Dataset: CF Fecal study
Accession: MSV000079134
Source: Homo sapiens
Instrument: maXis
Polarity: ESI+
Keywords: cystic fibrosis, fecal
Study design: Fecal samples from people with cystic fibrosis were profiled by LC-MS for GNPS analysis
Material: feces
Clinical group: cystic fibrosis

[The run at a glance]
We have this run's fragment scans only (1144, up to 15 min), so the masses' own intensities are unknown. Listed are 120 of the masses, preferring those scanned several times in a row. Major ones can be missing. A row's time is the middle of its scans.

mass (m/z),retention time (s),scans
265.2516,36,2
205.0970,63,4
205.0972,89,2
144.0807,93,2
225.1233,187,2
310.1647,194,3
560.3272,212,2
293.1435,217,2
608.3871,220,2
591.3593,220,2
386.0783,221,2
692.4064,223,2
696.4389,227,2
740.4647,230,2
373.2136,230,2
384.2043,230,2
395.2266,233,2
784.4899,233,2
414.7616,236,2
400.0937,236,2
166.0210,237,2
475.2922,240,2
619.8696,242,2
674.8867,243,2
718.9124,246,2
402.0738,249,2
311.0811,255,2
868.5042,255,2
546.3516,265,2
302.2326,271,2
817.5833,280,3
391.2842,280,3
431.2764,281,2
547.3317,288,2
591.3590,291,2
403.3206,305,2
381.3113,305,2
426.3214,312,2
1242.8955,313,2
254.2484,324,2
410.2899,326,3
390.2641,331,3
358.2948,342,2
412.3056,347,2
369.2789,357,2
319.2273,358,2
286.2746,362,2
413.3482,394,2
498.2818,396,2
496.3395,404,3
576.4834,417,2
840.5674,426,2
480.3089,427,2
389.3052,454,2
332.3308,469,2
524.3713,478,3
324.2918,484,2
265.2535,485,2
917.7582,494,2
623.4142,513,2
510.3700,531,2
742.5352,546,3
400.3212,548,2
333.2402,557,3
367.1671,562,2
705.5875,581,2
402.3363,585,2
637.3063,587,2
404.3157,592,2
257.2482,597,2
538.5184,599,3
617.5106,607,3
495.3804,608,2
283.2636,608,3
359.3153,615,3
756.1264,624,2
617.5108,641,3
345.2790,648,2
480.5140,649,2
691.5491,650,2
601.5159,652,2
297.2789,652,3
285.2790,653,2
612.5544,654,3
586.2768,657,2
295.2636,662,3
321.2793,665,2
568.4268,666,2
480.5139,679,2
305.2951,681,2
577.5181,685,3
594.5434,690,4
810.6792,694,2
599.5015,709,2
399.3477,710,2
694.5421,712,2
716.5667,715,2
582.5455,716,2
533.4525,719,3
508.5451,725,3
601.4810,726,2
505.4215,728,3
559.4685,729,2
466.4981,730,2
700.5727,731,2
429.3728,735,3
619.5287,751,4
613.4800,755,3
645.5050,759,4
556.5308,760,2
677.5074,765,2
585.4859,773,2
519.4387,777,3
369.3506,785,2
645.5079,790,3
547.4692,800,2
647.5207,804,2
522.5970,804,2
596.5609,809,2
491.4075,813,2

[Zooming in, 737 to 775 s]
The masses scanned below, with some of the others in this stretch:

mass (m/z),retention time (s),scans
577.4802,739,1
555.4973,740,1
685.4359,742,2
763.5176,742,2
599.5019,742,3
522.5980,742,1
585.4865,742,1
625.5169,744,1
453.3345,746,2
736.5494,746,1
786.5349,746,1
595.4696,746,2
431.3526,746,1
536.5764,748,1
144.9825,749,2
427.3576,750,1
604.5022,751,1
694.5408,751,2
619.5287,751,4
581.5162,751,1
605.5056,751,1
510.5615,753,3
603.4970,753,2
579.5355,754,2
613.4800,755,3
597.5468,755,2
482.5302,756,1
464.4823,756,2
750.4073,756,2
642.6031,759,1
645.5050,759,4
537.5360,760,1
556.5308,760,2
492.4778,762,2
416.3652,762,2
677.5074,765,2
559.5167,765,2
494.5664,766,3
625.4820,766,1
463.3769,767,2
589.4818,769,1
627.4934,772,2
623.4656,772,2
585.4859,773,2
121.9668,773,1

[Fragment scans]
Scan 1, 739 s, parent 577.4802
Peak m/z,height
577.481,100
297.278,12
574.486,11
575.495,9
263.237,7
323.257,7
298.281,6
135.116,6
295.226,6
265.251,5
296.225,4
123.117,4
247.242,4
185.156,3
Best ion formula, uncertain: C34H66NaO5+. A better scan would help confirm this.
Peaks:
  123.117 C9H15+
  135.116 C10H15+
  247.242 C18H31+
  263.237 C18H31O+
  297.278 C19H37O2+
  577.481 precursor

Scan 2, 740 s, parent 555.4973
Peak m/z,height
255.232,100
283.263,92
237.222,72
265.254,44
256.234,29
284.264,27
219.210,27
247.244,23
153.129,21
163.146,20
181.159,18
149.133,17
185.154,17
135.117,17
Ion formula C34H67O5+; adduct and structure open.
Peaks:
  135.117 C10H15+
  149.133 C11H17+
  181.159 C12H21O+
  185.154 C11H21O2+
  219.210 C16H27+
  237.222 C16H29O+
  247.244 C18H31+
  255.232 C16H31O2+
  265.254 C18H33O+
  283.263 C18H35O2+

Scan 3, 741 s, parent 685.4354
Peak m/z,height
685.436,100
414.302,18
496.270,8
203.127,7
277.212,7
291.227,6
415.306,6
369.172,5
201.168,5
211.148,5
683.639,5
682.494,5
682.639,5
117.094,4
Best ion formula, uncertain: C42H63NaO4P+. This ion alone may not settle the call.

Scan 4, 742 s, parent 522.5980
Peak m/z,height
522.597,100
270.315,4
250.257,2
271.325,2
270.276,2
Ion formula C36H76N+; adduct and structure open.

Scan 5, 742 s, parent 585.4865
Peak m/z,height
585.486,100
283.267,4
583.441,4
Ion formula C36H66NaO4+; adduct and structure open. This ion alone may not settle the call.

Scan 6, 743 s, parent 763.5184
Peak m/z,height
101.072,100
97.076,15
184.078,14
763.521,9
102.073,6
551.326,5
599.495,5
Low-mass fragments fit 101.072 C4H9N2O+, 97.076 C5H9N2+.

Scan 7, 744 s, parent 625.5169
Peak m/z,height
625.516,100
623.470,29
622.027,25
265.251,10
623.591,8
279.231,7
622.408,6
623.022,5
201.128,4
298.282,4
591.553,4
Best ion formula, uncertain: C39H70NaO4+. This ion alone may not settle the call.

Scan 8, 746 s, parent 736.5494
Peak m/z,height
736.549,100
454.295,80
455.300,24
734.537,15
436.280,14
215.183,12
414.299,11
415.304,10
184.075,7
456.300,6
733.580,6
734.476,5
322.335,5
Ion C44H75NNaO6+, likely [M+Na]+ of C44H75NO6; structure open. Class: Steroids and steroid derivatives.
Peaks:
  436.280 C26H39NNaO3+
  736.549 precursor
Ranked candidates for C44H75NO6 [M+Na]+:
  CCCCCCCCC=CCCCCCCCC(=O)OC1CCC2(C)C(CCC3C2CC(O)C2(C)C(C(C)CCC(=O)NCC(=O)O)CCC32)C1 (in silico) (0.08)
  CCCCCCCCC=CCCCCCCCC(=O)OC1CC2C(CCC3CC(O)CCC32C)C2CCC(C(C)CCC(=O)NCC(=O)O)C12C (in silico) (0.05)
  CCCCCCCCC=CCCCCCCCC(=O)OC1CC2CC(O)CCC2(C)C2CCC3(C)C(C(C)CCC(=O)NCC(=O)O)CCC3C12 (in silico) (0.03)
  none of these (0.84)

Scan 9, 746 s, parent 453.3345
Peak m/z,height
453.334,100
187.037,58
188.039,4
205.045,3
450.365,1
Best ion formula, uncertain: C28H46NaO3+.
Peaks:
  187.037 C9H8NaO3+
  453.334 precursor
Ranked candidates for C28H46O3 [M+Na]+:
  Cc1c(O)cc2c(c1C=O)OC(C)(CCCC(C)CCCC(C)CCCC(C)C)CC2 (0.11)
  Cc1cc(O)c(C=O)c2c1OC(C)(CCCC(C)CCCC(C)CCCC(C)C)CC2 (0.10)
  CC(=O)c1c(O)ccc2c1OC(C)(CCCC(C)CCCC(C)CCCC(C)C)CC2 (0.06)
  CC(=O)c1cc2c(cc1O)OC(C)(CCCC(C)CCCC(C)CCCC(C)C)CC2 (0.04)
  none of these (0.69)

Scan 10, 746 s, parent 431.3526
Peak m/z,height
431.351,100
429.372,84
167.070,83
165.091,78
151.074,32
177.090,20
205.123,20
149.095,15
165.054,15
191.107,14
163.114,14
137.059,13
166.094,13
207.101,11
Ion formula C28H47O3+; adduct and structure open. A better scan would help confirm this.
Peaks:
  137.059 C8H9O2+
  149.095 C10H13O+
  165.054 C9H9O3+
  165.091 C10H13O2+
  167.070 C9H11O3+
  177.090 C11H13O2+
  191.107 C12H15O2+
  205.123 C13H17O2+
  207.101 C12H15O3+
  431.351 precursor

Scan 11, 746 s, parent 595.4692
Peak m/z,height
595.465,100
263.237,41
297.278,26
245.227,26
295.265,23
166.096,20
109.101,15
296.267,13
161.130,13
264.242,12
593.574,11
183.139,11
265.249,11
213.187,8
Low-mass fragments fit 109.101 C8H13+.

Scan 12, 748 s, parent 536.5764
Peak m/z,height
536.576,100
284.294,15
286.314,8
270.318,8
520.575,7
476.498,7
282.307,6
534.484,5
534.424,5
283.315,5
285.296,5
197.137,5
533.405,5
Ion C36H74NO+, likely [M+H]+ of C36H73NO; structure open.

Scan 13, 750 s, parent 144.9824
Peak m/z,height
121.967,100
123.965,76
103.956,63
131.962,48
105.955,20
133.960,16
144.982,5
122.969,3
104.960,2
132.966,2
Likely inorganic or metal-containing ion.

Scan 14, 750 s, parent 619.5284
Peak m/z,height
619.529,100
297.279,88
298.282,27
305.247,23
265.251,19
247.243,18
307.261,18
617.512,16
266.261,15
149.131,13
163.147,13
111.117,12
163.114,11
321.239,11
Ion C37H72NaO5+, likely [M+Na]+ of C37H72O5; structure open. Class: Fatty Acyls. This ion alone may not settle the call.
Peaks:
  111.117 C8H15+
  163.147 C12H19+
  247.243 C18H31+
  297.279 C19H37O2+
  321.239 C18H34NaO3+
  619.529 precursor

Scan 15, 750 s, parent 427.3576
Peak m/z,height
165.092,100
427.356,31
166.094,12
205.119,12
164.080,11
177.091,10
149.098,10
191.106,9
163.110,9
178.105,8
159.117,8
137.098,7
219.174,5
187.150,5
Ion C29H47O2+, likely [M+H]+ of C29H46O2; structure open. Class: Prenol lipids. A better scan would help confirm this.
Peaks:
  159.117 C12H15+
  165.092 C10H13O2+
  177.091 C11H13O2+
  191.106 C12H15O2+
  219.174 C15H23O+
  427.356 precursor

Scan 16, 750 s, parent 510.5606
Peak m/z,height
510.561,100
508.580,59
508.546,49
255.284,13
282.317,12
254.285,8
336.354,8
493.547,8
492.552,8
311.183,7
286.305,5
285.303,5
Ion formula C34H72NO+; adduct and structure open. A better scan would help confirm this.

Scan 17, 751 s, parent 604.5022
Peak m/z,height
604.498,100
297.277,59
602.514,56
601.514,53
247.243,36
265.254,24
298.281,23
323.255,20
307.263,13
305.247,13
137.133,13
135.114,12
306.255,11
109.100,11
Low-mass fragments fit 137.133 C10H17+.

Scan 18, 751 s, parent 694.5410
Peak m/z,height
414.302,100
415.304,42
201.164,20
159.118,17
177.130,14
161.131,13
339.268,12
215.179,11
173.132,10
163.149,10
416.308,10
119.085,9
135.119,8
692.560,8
[M+H-H2O]+ of C44H73NO6; a weak lead is CCCCCC=CCC=CCCCCCCCC(=O)OC1CCC2(C)C(CCC3C2CC(O)C2(C)C(C(C)CCC(=O)NCC(=O)O)CCC32)C1 or something close to it.
Peaks:
  119.085 C9H11+
  161.131 C12H17+
  173.132 C13H17+
  201.164 C15H21+
  215.179 C16H23+
  339.268 C24H35O+
  414.302 C26H40NO3+

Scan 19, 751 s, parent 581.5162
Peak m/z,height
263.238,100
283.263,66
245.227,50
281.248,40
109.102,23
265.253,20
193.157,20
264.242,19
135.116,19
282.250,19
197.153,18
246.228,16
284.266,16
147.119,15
[M+H]+ of C36H68O5; a weak lead is 12-[(Z,12R)-12-hydroxyoctadec-9-enoyl]oxyoctadecanoic acid, CCCCCCC(O)CC=CCCCCCCCC(=O)OC(CCCCCC)CCCCCCCCCCC(=O)O or something close to it. Class: Fatty Acyls.
Peaks:
  109.102 C8H13+
  197.153 C12H21O2+
  245.227 C18H29+
  263.238 C18H31O+
  265.253 C18H33O+
  281.248 C18H33O2+
  283.263 C18H35O2+
Ranked candidates for C36H68O5 [M+H]+:
  12-[(Z,12R)-12-hydroxyoctadec-9-enoyl]oxyoctadecanoic acid, CCCCCCC(O)CC=CCCCCCCCC(=O)OC(CCCCCC)CCCCCCCCCCC(=O)O (0.24)
  none of these (0.76)

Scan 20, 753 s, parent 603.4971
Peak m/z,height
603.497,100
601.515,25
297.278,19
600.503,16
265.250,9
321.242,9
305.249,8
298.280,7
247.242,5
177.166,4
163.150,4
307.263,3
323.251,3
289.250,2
Comes out with scan 19, and together they fit one molecule, C36H68O5, as [M+H]+ there and [M+Na]+ here. The ion is then C36H68NaO5+.

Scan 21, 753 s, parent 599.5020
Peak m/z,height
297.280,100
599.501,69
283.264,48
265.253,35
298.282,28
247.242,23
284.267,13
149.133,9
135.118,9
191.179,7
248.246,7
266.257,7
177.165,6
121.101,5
Ion C37H68NaO4+, likely [M+Na]+ of C37H68O4; structure open. A better scan would help confirm this.
Peaks:
  121.101 C9H13+
  135.118 C10H15+
  149.133 C11H17+
  177.165 C13H21+
  191.179 C14H23+
  247.242 C18H31+
  265.253 C18H33O+
  283.264 C18H35O2+
  297.280 C19H37O2+
  599.501 precursor
Ranked candidates for C37H68O4 [M+Na]+:
  CCCCCC=CCC=CCCCCCCCC(=O)OC(C)COC(=O)CCCCCCCCCCCCCCC (0.11)
  [(Z)-octadec-9-enoyl]oxymethyl (Z)-octadec-9-enoate, CCCCCCCCC=CCCCCCCCC(=O)OCOC(=O)CCCCCCCC=CCCCCCCCC (0.03)
  3-hexadecanoyloxypropyl (9Z,12Z)-octadeca-9,12-dienoate, CCCCCC=CCC=CCCCCCCCC(=O)OCCCOC(=O)CCCCCCCCCCCCCCC (0.03)
  none of these (0.83)

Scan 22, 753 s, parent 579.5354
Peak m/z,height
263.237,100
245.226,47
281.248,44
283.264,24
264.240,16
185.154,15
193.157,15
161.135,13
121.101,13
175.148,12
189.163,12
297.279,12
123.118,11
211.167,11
Ion formula C37H71O4+; adduct and structure open.
Peaks:
  121.101 C9H13+
  175.148 C13H19+
  185.154 C11H21O2+
  189.163 C14H21+
  193.157 C13H21O+
  245.226 C18H29+
  263.237 C18H31O+
  281.248 C18H33O2+
  283.264 C18H35O2+
  297.279 C19H37O2+

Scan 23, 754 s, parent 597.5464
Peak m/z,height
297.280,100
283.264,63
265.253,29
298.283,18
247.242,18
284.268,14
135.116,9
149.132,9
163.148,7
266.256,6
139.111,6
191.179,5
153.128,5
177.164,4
Appears at about the same time as scan 14, and the two masses fit one molecule, C37H72O5, as [M+Na]+ there and [M+H]+ here. The ion is then C37H73O5+.
Peaks:
  135.116 C10H15+
  139.111 C9H15O+
  149.132 C11H17+
  153.128 C10H17O+
  163.148 C12H19+
  191.179 C14H23+
  247.242 C18H31+
  265.253 C18H33O+
  283.264 C18H35O2+
  297.280 C19H37O2+
Ranked candidates for C37H72O5 [M+H]+:
  (18-methoxy-18-oxooctadecan-7-yl) 12-hydroxyoctadecanoate, CCCCCCC(O)CCCCCCCCCCC(=O)OC(CCCCCC)CCCCCCCCCCC(=O)OC (0.10)
  CCCCCCCCC(CCCCCCCCC(=O)OC)OC(=O)CCCCCCCCCCC(O)CCCCCC (in silico) (0.03)
  none of these (0.87)

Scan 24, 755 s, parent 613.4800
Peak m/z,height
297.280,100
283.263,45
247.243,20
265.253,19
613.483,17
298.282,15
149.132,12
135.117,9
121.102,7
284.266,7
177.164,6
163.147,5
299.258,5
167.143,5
Best ion formula, uncertain: C39H65O5+. A better scan would help confirm this.
Peaks:
  121.102 C9H13+
  135.117 C10H15+
  149.132 C11H17+
  163.147 C12H19+
  167.143 C11H19O+
  177.164 C13H21+
  247.243 C18H31+
  265.253 C18H33O+
  283.263 C18H35O2+
  297.280 C19H37O2+
  299.258 C18H35O3+
  613.483 precursor

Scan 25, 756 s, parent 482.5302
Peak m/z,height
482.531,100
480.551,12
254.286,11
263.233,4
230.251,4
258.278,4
Best ion formula, uncertain: C32H68NO+. A better scan would help confirm this.

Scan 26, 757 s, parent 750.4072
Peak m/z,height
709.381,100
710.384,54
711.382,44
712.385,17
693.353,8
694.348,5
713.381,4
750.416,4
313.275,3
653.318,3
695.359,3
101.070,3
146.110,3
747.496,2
Candidate ion formulas, none certain: C39H60NO13+, score 0.10.

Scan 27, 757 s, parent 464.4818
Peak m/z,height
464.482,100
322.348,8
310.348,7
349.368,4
Best ion formula, uncertain: C31H62NO+.
Peaks:
  310.348 C21H44N+
  322.348 C22H44N+
  464.482 precursor

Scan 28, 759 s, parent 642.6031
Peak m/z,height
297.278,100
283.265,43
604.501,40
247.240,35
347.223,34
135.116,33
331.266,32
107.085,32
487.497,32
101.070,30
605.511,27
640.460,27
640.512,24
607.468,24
Best ion formula, uncertain: C39H80NO5+.

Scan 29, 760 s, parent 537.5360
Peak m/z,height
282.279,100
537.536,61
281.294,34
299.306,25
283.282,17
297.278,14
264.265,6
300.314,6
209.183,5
[M+H]+ of C34H68N2O2; a weak lead is N-[2-(hexadecanoylamino)ethyl]hexadecanamide, CCCCCCCCCCCCCCCC(=O)NCCNC(=O)CCCCCCCCCCCCCCC or something close to it. Class: Fatty Acyls.
Peaks:
  281.294 C18H37N2+
  282.279 C18H36NO+
  297.278 C19H37O2+
  299.306 C18H39N2O+
  537.536 precursor

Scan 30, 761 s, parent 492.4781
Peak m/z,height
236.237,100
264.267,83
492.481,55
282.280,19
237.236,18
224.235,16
Cer 32:1;O2, C32H63NO3, [M+H-H2O]+; ceramide by its class-specific fragments.
Peaks:
  236.237 C16H30N+
  264.267 C18H34N+
  282.280 C18H36NO+
  492.481 precursor

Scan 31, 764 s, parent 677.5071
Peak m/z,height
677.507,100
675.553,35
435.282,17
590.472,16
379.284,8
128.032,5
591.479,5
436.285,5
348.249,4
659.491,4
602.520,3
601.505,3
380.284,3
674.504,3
Ion C37H70N2NaO7+, likely [M+Na]+ of C37H70N2O7; structure open. Class: Carboxylic acids and derivatives. A better scan would help confirm this.
Peaks:
  128.032 C3H7NNaO3+
  348.249 C19H35NNaO3+
  435.282 C22H40N2NaO5+
  590.472 C34H65NNaO5+ (C3H5NO2 lost)
  601.505 C35H69O7+ (C2HN2Na lost)
  677.507 precursor
Ranked candidates for C37H70N2O7 [M+Na]+:
  CC(C)CCCCCCCCCCCC(=O)OC(CCCCCCCCCCCC(C)C)CC(=O)NCC(=O)NC(CO)C(=O)O (0.43)
  NAGlySer 15:0/17:0, CCCCCCCCCCCCCCC(=O)OC(CCCCCCCC)CCCCCCCC(=O)NCC(=O)NC(CO)C(=O)O (0.06)
  CCCC(C)CCCCCCCCCC(CC(=O)NCC(=O)NC(CO)C(=O)O)OC(=O)CCCCCCCCCCCC(C)C (0.04)
  none of these (0.47)

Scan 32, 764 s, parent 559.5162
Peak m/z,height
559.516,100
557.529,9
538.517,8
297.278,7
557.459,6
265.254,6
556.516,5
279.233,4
Ion formula C34H68N2NaO2+; adduct and structure open. This ion alone may not settle the call.

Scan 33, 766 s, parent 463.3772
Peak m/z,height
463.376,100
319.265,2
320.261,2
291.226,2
Ion formula C27H52NaO4+; adduct and structure open. This ion alone may not settle the call.

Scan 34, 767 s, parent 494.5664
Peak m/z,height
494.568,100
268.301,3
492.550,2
Best ion formula, uncertain: C34H72N+. A better scan would help confirm this.
Peaks:
  268.301 C18H38N+
  494.568 precursor
Ranked candidates for C34H72N [M]+:
  hexadecyl(trihexyl)azanium, CCCCCCCCCCCCCCCC[N+](CCCCCC)(CCCCCC)CCCCCC (0.05)
  decyl(trioctyl)azanium, CCCCCCCCCC[N+](CCCCCCCC)(CCCCCCCC)CCCCCCCC (0.03)
  didodecyl(dipentyl)azanium, CCCCCCCCCCCC[N+](CCCCC)(CCCCC)CCCCCCCCCCCC (0.03)
  tributyl(docosyl)azanium, CCCCCCCCCCCCCCCCCCCCCC[N+](CCCC)(CCCC)CCCC (0.03)
  none of these (0.86)

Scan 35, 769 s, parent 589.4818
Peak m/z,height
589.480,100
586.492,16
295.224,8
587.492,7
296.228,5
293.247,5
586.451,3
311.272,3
Ion formula C35H66NaO5+; adduct and structure open. A better scan would help confirm this.

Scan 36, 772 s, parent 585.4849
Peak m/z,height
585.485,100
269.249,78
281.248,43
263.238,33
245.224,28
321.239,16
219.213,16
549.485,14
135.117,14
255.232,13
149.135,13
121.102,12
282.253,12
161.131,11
Low-mass fragments fit 135.117 C10H15+, 121.102 C9H13+.

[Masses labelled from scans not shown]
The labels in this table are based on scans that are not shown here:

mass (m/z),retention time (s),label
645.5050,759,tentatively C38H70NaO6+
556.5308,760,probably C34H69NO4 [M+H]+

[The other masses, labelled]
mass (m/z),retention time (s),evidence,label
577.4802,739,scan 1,tentatively C34H66NaO5+
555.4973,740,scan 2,C34H67O5+
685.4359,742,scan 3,tentatively C42H63NaO4P+
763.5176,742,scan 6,unknown
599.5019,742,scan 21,probably C37H68O4 [M+Na]+
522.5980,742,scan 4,probably C36H76N+
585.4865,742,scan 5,probably C36H66NaO4+
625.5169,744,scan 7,tentatively C39H70NaO4+
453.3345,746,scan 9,tentatively C28H46NaO3+
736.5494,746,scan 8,probably C44H75NO6 [M+Na]+
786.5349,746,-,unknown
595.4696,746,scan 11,unknown
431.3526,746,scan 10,probably C28H47O3+
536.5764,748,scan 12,probably C36H73NO [M+H]+
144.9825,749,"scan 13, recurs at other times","probably an inorganic or metal-containing ion (perhaps background, or a peak's tail)"
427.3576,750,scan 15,probably C29H46O2 [M+H]+
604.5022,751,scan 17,unknown
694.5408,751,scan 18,"tentatively CCCCCC=CCC=CCCCCCCCC(=O)OC1CCC2(C)C(CCC3C2CC(O)C2(C)C(C(C)CCC(=O)NCC(=O)O)CCC32)C1 or an isomer, C44H73NO6 [M+H-H2O]+"
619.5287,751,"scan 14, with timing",probably [M+Na]+ of the molecule that gives 597.5468 (C37H72O5)
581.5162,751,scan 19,"tentatively 12-[(Z,12R)-12-hydroxyoctadec-9-enoyl]oxyoctadecanoic acid or an isomer, C36H68O5 [M+H]+"
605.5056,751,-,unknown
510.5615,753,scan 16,probably C34H72NO+
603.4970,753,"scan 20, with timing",probably [M+Na]+ of the molecule that gives 581.5162 (C36H68O5)
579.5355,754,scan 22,C37H71O4+
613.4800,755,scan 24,tentatively C39H65O5+
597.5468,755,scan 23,probably C37H72O5 [M+H]+
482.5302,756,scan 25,tentatively C32H68NO+
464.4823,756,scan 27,tentatively C31H62NO+
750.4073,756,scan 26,unknown
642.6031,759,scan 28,tentatively C39H80NO5+
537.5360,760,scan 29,"tentatively N-[2-(hexadecanoylamino)ethyl]hexadecanamide or an isomer, C34H68N2O2 [M+H]+, usually a lab contaminant"
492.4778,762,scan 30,"Cer 32:1;O2, C32H63NO3 [M+H-H2O]+"
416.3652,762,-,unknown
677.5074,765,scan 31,probably C37H70N2O7 [M+Na]+
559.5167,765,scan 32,probably C34H68N2NaO2+
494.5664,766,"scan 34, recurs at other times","tentatively C34H72N+ (perhaps background, or a peak's tail)"
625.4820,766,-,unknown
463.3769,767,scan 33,probably C27H52NaO4+
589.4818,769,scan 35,probably C35H66NaO5+
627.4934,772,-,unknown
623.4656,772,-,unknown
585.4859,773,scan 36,unknown
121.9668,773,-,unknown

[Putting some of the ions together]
- At 751 s, 2 masses probably come from one molecule, tentatively 12-[(Z,12R)-12-hydroxyoctadec-9-enoyl]oxyoctadecanoic acid or an isomer (C36H68O5): 581.5162 [M+H]+ and 603.4970 [M+Na]+.
- At 755 s, 2 masses probably come from one molecule, C37H72O5: 597.5468 [M+H]+ and 619.5287 [M+Na]+.